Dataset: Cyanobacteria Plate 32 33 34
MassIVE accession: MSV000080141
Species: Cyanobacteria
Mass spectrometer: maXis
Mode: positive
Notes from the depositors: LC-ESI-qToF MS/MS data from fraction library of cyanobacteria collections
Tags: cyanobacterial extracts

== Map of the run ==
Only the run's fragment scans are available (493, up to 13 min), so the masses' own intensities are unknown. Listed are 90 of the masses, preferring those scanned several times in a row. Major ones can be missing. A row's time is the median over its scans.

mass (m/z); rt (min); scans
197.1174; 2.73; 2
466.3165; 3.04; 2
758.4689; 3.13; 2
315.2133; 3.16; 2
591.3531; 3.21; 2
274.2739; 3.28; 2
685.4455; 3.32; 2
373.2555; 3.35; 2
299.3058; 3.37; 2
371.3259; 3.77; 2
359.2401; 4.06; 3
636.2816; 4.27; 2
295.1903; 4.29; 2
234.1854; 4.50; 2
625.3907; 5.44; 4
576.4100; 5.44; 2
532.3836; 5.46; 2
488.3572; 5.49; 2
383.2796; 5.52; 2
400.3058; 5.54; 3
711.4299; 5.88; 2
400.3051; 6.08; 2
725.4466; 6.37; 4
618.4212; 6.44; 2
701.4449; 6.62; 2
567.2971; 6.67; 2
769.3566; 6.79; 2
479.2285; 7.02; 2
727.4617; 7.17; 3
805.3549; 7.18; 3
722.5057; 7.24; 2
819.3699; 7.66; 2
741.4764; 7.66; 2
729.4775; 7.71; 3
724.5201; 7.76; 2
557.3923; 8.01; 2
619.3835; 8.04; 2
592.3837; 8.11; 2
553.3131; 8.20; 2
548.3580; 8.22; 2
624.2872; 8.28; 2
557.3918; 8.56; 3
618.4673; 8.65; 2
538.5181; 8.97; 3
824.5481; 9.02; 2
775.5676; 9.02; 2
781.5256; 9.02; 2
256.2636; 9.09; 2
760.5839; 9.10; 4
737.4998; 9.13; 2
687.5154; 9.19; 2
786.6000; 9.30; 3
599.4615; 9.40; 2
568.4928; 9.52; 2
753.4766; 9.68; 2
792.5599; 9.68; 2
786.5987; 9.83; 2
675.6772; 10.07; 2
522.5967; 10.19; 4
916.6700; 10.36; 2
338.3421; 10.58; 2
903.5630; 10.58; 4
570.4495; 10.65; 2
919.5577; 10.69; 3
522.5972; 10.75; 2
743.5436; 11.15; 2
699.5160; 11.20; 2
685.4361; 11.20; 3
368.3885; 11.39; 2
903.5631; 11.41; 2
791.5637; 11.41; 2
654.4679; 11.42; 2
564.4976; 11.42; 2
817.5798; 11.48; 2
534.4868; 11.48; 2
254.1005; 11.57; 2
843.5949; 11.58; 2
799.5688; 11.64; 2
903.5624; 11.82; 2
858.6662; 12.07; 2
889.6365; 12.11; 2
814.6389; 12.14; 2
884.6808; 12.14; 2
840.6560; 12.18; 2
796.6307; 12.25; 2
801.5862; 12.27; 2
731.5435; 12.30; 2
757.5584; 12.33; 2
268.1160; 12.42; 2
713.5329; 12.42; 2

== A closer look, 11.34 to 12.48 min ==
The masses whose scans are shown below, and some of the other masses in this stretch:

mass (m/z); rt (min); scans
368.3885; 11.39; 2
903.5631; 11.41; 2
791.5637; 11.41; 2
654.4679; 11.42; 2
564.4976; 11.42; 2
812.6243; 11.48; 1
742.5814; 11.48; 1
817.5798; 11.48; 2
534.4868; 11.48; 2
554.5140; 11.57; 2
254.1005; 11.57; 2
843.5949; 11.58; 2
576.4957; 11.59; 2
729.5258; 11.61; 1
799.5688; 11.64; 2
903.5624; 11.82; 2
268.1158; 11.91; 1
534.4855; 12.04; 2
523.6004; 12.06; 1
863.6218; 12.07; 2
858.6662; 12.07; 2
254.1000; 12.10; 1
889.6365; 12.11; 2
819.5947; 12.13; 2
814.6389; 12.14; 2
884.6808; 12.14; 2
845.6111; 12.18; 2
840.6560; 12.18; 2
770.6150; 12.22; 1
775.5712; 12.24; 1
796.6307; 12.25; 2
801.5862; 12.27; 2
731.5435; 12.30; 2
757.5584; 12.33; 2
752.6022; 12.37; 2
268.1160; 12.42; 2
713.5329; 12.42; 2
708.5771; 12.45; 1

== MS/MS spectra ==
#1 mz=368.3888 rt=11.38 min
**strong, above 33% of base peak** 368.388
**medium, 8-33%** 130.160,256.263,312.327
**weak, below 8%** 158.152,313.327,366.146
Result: Ion C24H50NO+, likely [M+H]+ of C24H49NO; structure open. Class: Fatty Acyls.
Peak formulas, by exact mass: 130.160: C8H20N+; 256.263: C16H34NO+; 312.327: C20H42NO+ (loss of C4H8); 368.388: C24H50NO+ (precursor)
Candidates for C24H49NO [M+H]+, with the chance of each: N,N-dibutylhexadecanamide, CCCCCCCCCCCCCCCC(=O)N(CCCC)CCCC: 29%; CCCCCCCCCCCCCCCC(=O)N(CC(C)C)CC(C)C (in silico): 10%; not listed: 61%

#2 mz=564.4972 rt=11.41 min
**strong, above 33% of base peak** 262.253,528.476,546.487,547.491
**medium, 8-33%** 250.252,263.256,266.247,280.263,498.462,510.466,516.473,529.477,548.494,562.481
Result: Likely the lipid Cer 35:3;O3 (C35H65NO4, [M+H]+).
Peak formulas, by exact mass: 250.252: C17H32N+; 262.253: C18H32N+; 266.247: C17H32NO+; 280.263: C18H34NO+; 510.466: C35H60NO+ (loss of 3 H2O); 528.476: C35H62NO2+ (loss of 2 H2O); 546.487: C35H64NO3+ (loss of H2O)

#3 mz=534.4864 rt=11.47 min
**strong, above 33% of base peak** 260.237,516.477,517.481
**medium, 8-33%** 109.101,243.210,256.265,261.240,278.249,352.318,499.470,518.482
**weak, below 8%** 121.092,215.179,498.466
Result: A weak lead: Cer 34:3;O2, C34H63NO3, [M+H]+.
Peak formulas, by exact mass: 109.101: C8H13+; 215.179: C16H23+; 243.210: C18H27+; 256.265: C16H34NO+; 260.237: C18H30N+; 278.249: C18H32NO+; 498.466: C34H60NO+ (loss of 2 H2O); 516.477: C34H62NO2+ (loss of H2O)

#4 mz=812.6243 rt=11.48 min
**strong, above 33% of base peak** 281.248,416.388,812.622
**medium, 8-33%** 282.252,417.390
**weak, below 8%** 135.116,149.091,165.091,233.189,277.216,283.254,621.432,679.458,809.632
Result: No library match. No formula scored well. Small ions: 149.091 C5H13N2O3+, 135.116 C10H15+.

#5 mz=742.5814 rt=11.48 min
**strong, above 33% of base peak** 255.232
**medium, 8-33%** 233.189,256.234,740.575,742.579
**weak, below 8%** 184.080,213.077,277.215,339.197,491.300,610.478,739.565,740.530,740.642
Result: Ion formula probably C42H80NO9+.
Peak formulas, by exact mass: 184.080: C5H14NO6+; 213.077: C10H13O5+; 233.189: C16H25O+; 255.232: C16H31O2+; 277.215: C18H29O2+; 339.197: C22H27O3+
Candidates for C42H76O9 [M+NH4]+, with the chance of each: CCCCCCCCCCCCCC(=O)OCCOCCOCCOCCOCCOCCOCCOc1ccc(CCCCCCCC)cc1 (in silico): 23%; not listed: 77%

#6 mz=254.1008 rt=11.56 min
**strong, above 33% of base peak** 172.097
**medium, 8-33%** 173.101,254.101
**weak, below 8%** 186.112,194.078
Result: Ion C10H17NNaO5+, likely [M+Na]+ of C10H17NO5; structure open. Class: Carboxylic acids and derivatives.
Peak formulas, by exact mass: 172.097: C8H14NO3+ (loss of C2H3NaO2); 186.112: C9H16NO3+ (loss of CHNaO2); 194.078: C8H13NNaO3+ (loss of C2H4O2); 254.101: C10H17NNaO5+ (precursor)
Candidates for C10H17NO5 [M+Na]+, with the chance of each: 2-[acetyl(2-acetyloxyethyl)amino]ethyl acetate, CC(=O)OCCN(CCOC(C)=O)C(C)=O: 42%; (2-acetamido-3-acetyloxybutyl) acetate, CC(=O)NC(COC(C)=O)C(C)OC(C)=O: 4%; CC(=O)OCC(COC(C)=O)N(C)C(C)=O (in silico): 3%; not listed: 51%

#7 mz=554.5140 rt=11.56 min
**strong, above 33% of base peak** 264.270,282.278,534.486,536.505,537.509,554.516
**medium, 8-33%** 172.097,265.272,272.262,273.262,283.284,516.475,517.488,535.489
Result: Ion C34H68NO4+, likely [M+H]+ of C34H67NO4; structure open.
Peak formulas, by exact mass: 172.097: C8H14NO3+; 264.270: C18H34N+; 282.278: C18H36NO+; 517.488: C34H63NO2+•; 536.505: C34H66NO3+ (loss of H2O); 554.516: C34H68NO4+ (precursor)

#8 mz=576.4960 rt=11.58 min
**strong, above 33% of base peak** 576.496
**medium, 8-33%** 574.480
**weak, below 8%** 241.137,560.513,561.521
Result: Comes out with scan 7, and together they fit one molecule, C34H67NO4, as [M+H]+ there and [M+Na]+ here. The ion is then C34H67NNaO4+.

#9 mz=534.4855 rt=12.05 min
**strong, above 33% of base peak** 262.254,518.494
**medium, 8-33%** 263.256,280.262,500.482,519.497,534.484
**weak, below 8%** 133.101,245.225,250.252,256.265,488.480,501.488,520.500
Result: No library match. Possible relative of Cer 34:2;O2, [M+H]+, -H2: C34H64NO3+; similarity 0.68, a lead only. Ranked ion formulas (unconfirmed): C34H64NO3+ 0.41.

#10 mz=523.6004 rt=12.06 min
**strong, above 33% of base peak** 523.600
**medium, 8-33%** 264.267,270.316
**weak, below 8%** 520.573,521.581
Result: Ion formula probably C36H76N+. What was isolated is the M+1 isotope of that ion.

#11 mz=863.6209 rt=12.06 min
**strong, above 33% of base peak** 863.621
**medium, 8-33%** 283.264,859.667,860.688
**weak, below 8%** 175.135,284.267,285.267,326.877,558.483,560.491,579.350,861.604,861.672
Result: Ion formula C48H88NaO11+; adduct and structure open. Another ion of the same compound would help confirm this.

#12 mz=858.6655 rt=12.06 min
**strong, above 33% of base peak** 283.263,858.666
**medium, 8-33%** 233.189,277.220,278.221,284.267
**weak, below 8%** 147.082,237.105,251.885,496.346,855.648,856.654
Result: Tentatively CCCCCCCCCCCCCCCC(=O)OCCOCCOCCOCCOCCOCCOCCOCCOCCOc1ccc(CCCCCCCC)cc1 or a related isomer (C48H88O11, [M+NH4]+). Class: Benzene and substituted derivatives.
Peak formulas, by exact mass: 233.189: C16H25O+; 283.263: C18H35O2+; 858.666: C48H92NO11+ (precursor)
Candidates for C48H88O11 [M+NH4]+, with the chance of each: CCCCCCCCCCCCCCCC(=O)OCCOCCOCCOCCOCCOCCOCCOCCOCCOc1ccc(CCCCCCCC)cc1: 43%; CCCCCCCCCCCCCCCC(=O)OCCOCCOCCOCCOCCOCCOCCOCCOCCOc1ccc(C(C)(C)CC(C)(C)C)cc1 (in silico): 3%; not listed: 54%

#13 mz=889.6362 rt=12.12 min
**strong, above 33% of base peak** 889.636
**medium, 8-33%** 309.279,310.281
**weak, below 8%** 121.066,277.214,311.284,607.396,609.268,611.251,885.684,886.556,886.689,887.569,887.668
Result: Ion formula probably C50H90NaO11+. Another ion of the same compound would help confirm this.

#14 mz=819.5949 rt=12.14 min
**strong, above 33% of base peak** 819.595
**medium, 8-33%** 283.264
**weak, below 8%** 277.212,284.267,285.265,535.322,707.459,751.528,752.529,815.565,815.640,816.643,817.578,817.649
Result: Ion formula C46H84NaO10+; adduct and structure open. Another ion of the same compound would help confirm this.

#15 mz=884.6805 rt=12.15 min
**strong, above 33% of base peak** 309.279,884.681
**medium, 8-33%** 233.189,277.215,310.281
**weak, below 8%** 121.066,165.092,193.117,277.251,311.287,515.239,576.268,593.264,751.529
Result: Ion C50H94NO11+, likely [M+NH4]+ of C50H90O11; structure open. Class: Benzene and substituted derivatives.
Peak formulas, by exact mass: 233.189: C16H25O+; 277.215: C18H29O2+; 309.279: C20H37O2+; 884.681: C50H94NO11+ (precursor)
Candidates for C50H90O11 [M+NH4]+, with the chance of each: CCCCCCCCC=CCCCCCCCC(=O)OCCOCCOCCOCCOCCOCCOCCOCCOCCOc1ccc(CCCCCCCC)cc1 (in silico): 20%; not listed: 80%

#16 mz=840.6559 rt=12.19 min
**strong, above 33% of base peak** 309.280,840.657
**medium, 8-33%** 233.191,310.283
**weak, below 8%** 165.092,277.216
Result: Ion C48H90NO10+, likely [M+NH4]+ of C48H86O10; structure open.
Peak formulas, by exact mass: 233.191: C16H25O+; 277.216: C18H29O2+; 309.280: C20H37O2+; 840.657: C48H90NO10+ (precursor)
Candidates for C48H86O10 [M+NH4]+, with the chance of each: CCCCCCCCC=CCCCCCCCC(=O)OCCOCCOCCOCCOCCOCCOCCOCCOc1ccc(CCCCCCCC)cc1 (in silico): 22%; not listed: 78%

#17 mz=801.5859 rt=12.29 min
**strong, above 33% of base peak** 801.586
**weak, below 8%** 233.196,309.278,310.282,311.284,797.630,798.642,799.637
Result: Ion formula probably C46H82NaO9+. Another ion of the same compound would help confirm this.

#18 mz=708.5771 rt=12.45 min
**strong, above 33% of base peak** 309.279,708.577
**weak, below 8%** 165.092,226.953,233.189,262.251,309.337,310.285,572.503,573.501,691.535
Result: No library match. Ranked ion formulas (unconfirmed): C42H78NO7+ 0.65. If right, neutral C42H77NO7, [M+H]+. If C42H78NO7+: fragment formulas: 573.501 C41H65O+, 572.503 C37H66NO3+, 309.279 C20H37O2+, 233.189 C16H25O+, 165.092 C10H13O2+.

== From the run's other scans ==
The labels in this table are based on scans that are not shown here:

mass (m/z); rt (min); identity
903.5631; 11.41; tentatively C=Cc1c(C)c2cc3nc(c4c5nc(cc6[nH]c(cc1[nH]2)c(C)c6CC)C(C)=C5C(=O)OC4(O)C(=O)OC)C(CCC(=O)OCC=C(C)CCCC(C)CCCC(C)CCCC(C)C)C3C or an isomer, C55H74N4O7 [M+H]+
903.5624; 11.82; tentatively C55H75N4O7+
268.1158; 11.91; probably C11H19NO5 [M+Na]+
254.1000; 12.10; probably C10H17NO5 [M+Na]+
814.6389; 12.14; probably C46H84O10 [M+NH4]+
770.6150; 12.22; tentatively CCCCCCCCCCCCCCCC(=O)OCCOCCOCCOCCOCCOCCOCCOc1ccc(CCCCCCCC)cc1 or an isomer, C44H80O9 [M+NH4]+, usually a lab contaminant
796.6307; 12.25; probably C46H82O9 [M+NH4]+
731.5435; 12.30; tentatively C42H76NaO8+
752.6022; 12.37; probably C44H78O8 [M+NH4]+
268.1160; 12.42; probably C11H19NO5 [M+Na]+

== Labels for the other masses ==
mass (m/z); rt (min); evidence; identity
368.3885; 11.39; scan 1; probably C24H49NO [M+H]+
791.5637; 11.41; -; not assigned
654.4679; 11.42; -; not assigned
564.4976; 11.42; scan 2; likely Cer 35:3;O3, C35H65NO4 [M+H]+
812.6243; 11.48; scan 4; not assigned
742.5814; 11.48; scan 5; tentatively C42H80NO9+
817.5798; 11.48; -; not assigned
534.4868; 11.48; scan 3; tentatively Cer 34:3;O2, C34H63NO3 [M+H]+
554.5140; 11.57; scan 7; probably C34H67NO4 [M+H]+
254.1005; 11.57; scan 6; probably C10H17NO5 [M+Na]+
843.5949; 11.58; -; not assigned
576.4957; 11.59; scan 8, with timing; probably [M+Na]+ of the molecule that gives 554.5140 (C34H67NO4)
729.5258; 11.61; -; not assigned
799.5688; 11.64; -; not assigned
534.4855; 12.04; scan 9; not assigned
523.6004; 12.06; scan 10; perhaps an isotope peak of C36H76N+
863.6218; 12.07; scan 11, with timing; probably [M+Na]+ of the molecule that gives 858.6662 (C48H88O11), usually a lab contaminant
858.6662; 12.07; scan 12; tentatively CCCCCCCCCCCCCCCC(=O)OCCOCCOCCOCCOCCOCCOCCOCCOCCOc1ccc(CCCCCCCC)cc1 or an isomer, C48H88O11 [M+NH4]+, usually a lab contaminant
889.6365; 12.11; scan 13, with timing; probably [M+Na]+ of the molecule that gives 884.6808 (C50H90O11)
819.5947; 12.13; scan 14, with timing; probably [M+Na]+ of the molecule that gives 814.6389 (C46H84O10)
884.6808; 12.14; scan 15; probably C50H90O11 [M+NH4]+
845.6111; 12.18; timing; probably [M+Na]+ of the molecule that gives 840.6560 (C48H86O10)
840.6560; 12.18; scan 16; probably C48H86O10 [M+NH4]+
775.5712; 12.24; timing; probably [M+Na]+ of the molecule that gives 770.6150 (C44H80O9), usually a lab contaminant
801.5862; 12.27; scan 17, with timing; probably [M+Na]+ of the molecule that gives 796.6307 (C46H82O9)
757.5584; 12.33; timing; probably [M+Na]+ of the molecule that gives 752.6022 (C44H78O8)
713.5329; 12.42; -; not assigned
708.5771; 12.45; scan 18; not assigned

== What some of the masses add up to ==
- At 11.57 min, 2 masses probably come from one molecule, C34H67NO4: 554.5140 [M+H]+ and 576.4957 [M+Na]+.
- At 12.07 min, 2 masses probably come from one molecule, tentatively CCCCCCCCCCCCCCCC(=O)OCCOCCOCCOCCOCCOCCOCCOCCOCCOc1ccc(CCCCCCCC)cc1 or an isomer (C48H88O11), usually a lab contaminant: 858.6662 [M+NH4]+ and 863.6218 [M+Na]+.
- At 12.14 min, 2 masses probably come from one molecule, C50H90O11: 884.6808 [M+NH4]+ and 889.6365 [M+Na]+.
- At 12.14 min, 2 masses probably come from one molecule, C46H84O10: 814.6389 [M+NH4]+ and 819.5947 [M+Na]+.
- At 12.18 min, 2 masses probably come from one molecule, C48H86O10: 840.6560 [M+NH4]+ and 845.6111 [M+Na]+.
- At 12.22 min, 2 masses probably come from one molecule, tentatively CCCCCCCCCCCCCCCC(=O)OCCOCCOCCOCCOCCOCCOCCOc1ccc(CCCCCCCC)cc1 or an isomer (C44H80O9), usually a lab contaminant: 770.6150 [M+NH4]+ and 775.5712 [M+Na]+.
- At 12.25 min, 2 masses probably come from one molecule, C46H82O9: 796.6307 [M+NH4]+ and 801.5862 [M+Na]+.
- At 12.37 min, 2 masses probably come from one molecule, C44H78O8: 752.6022 [M+NH4]+ and 757.5584 [M+Na]+.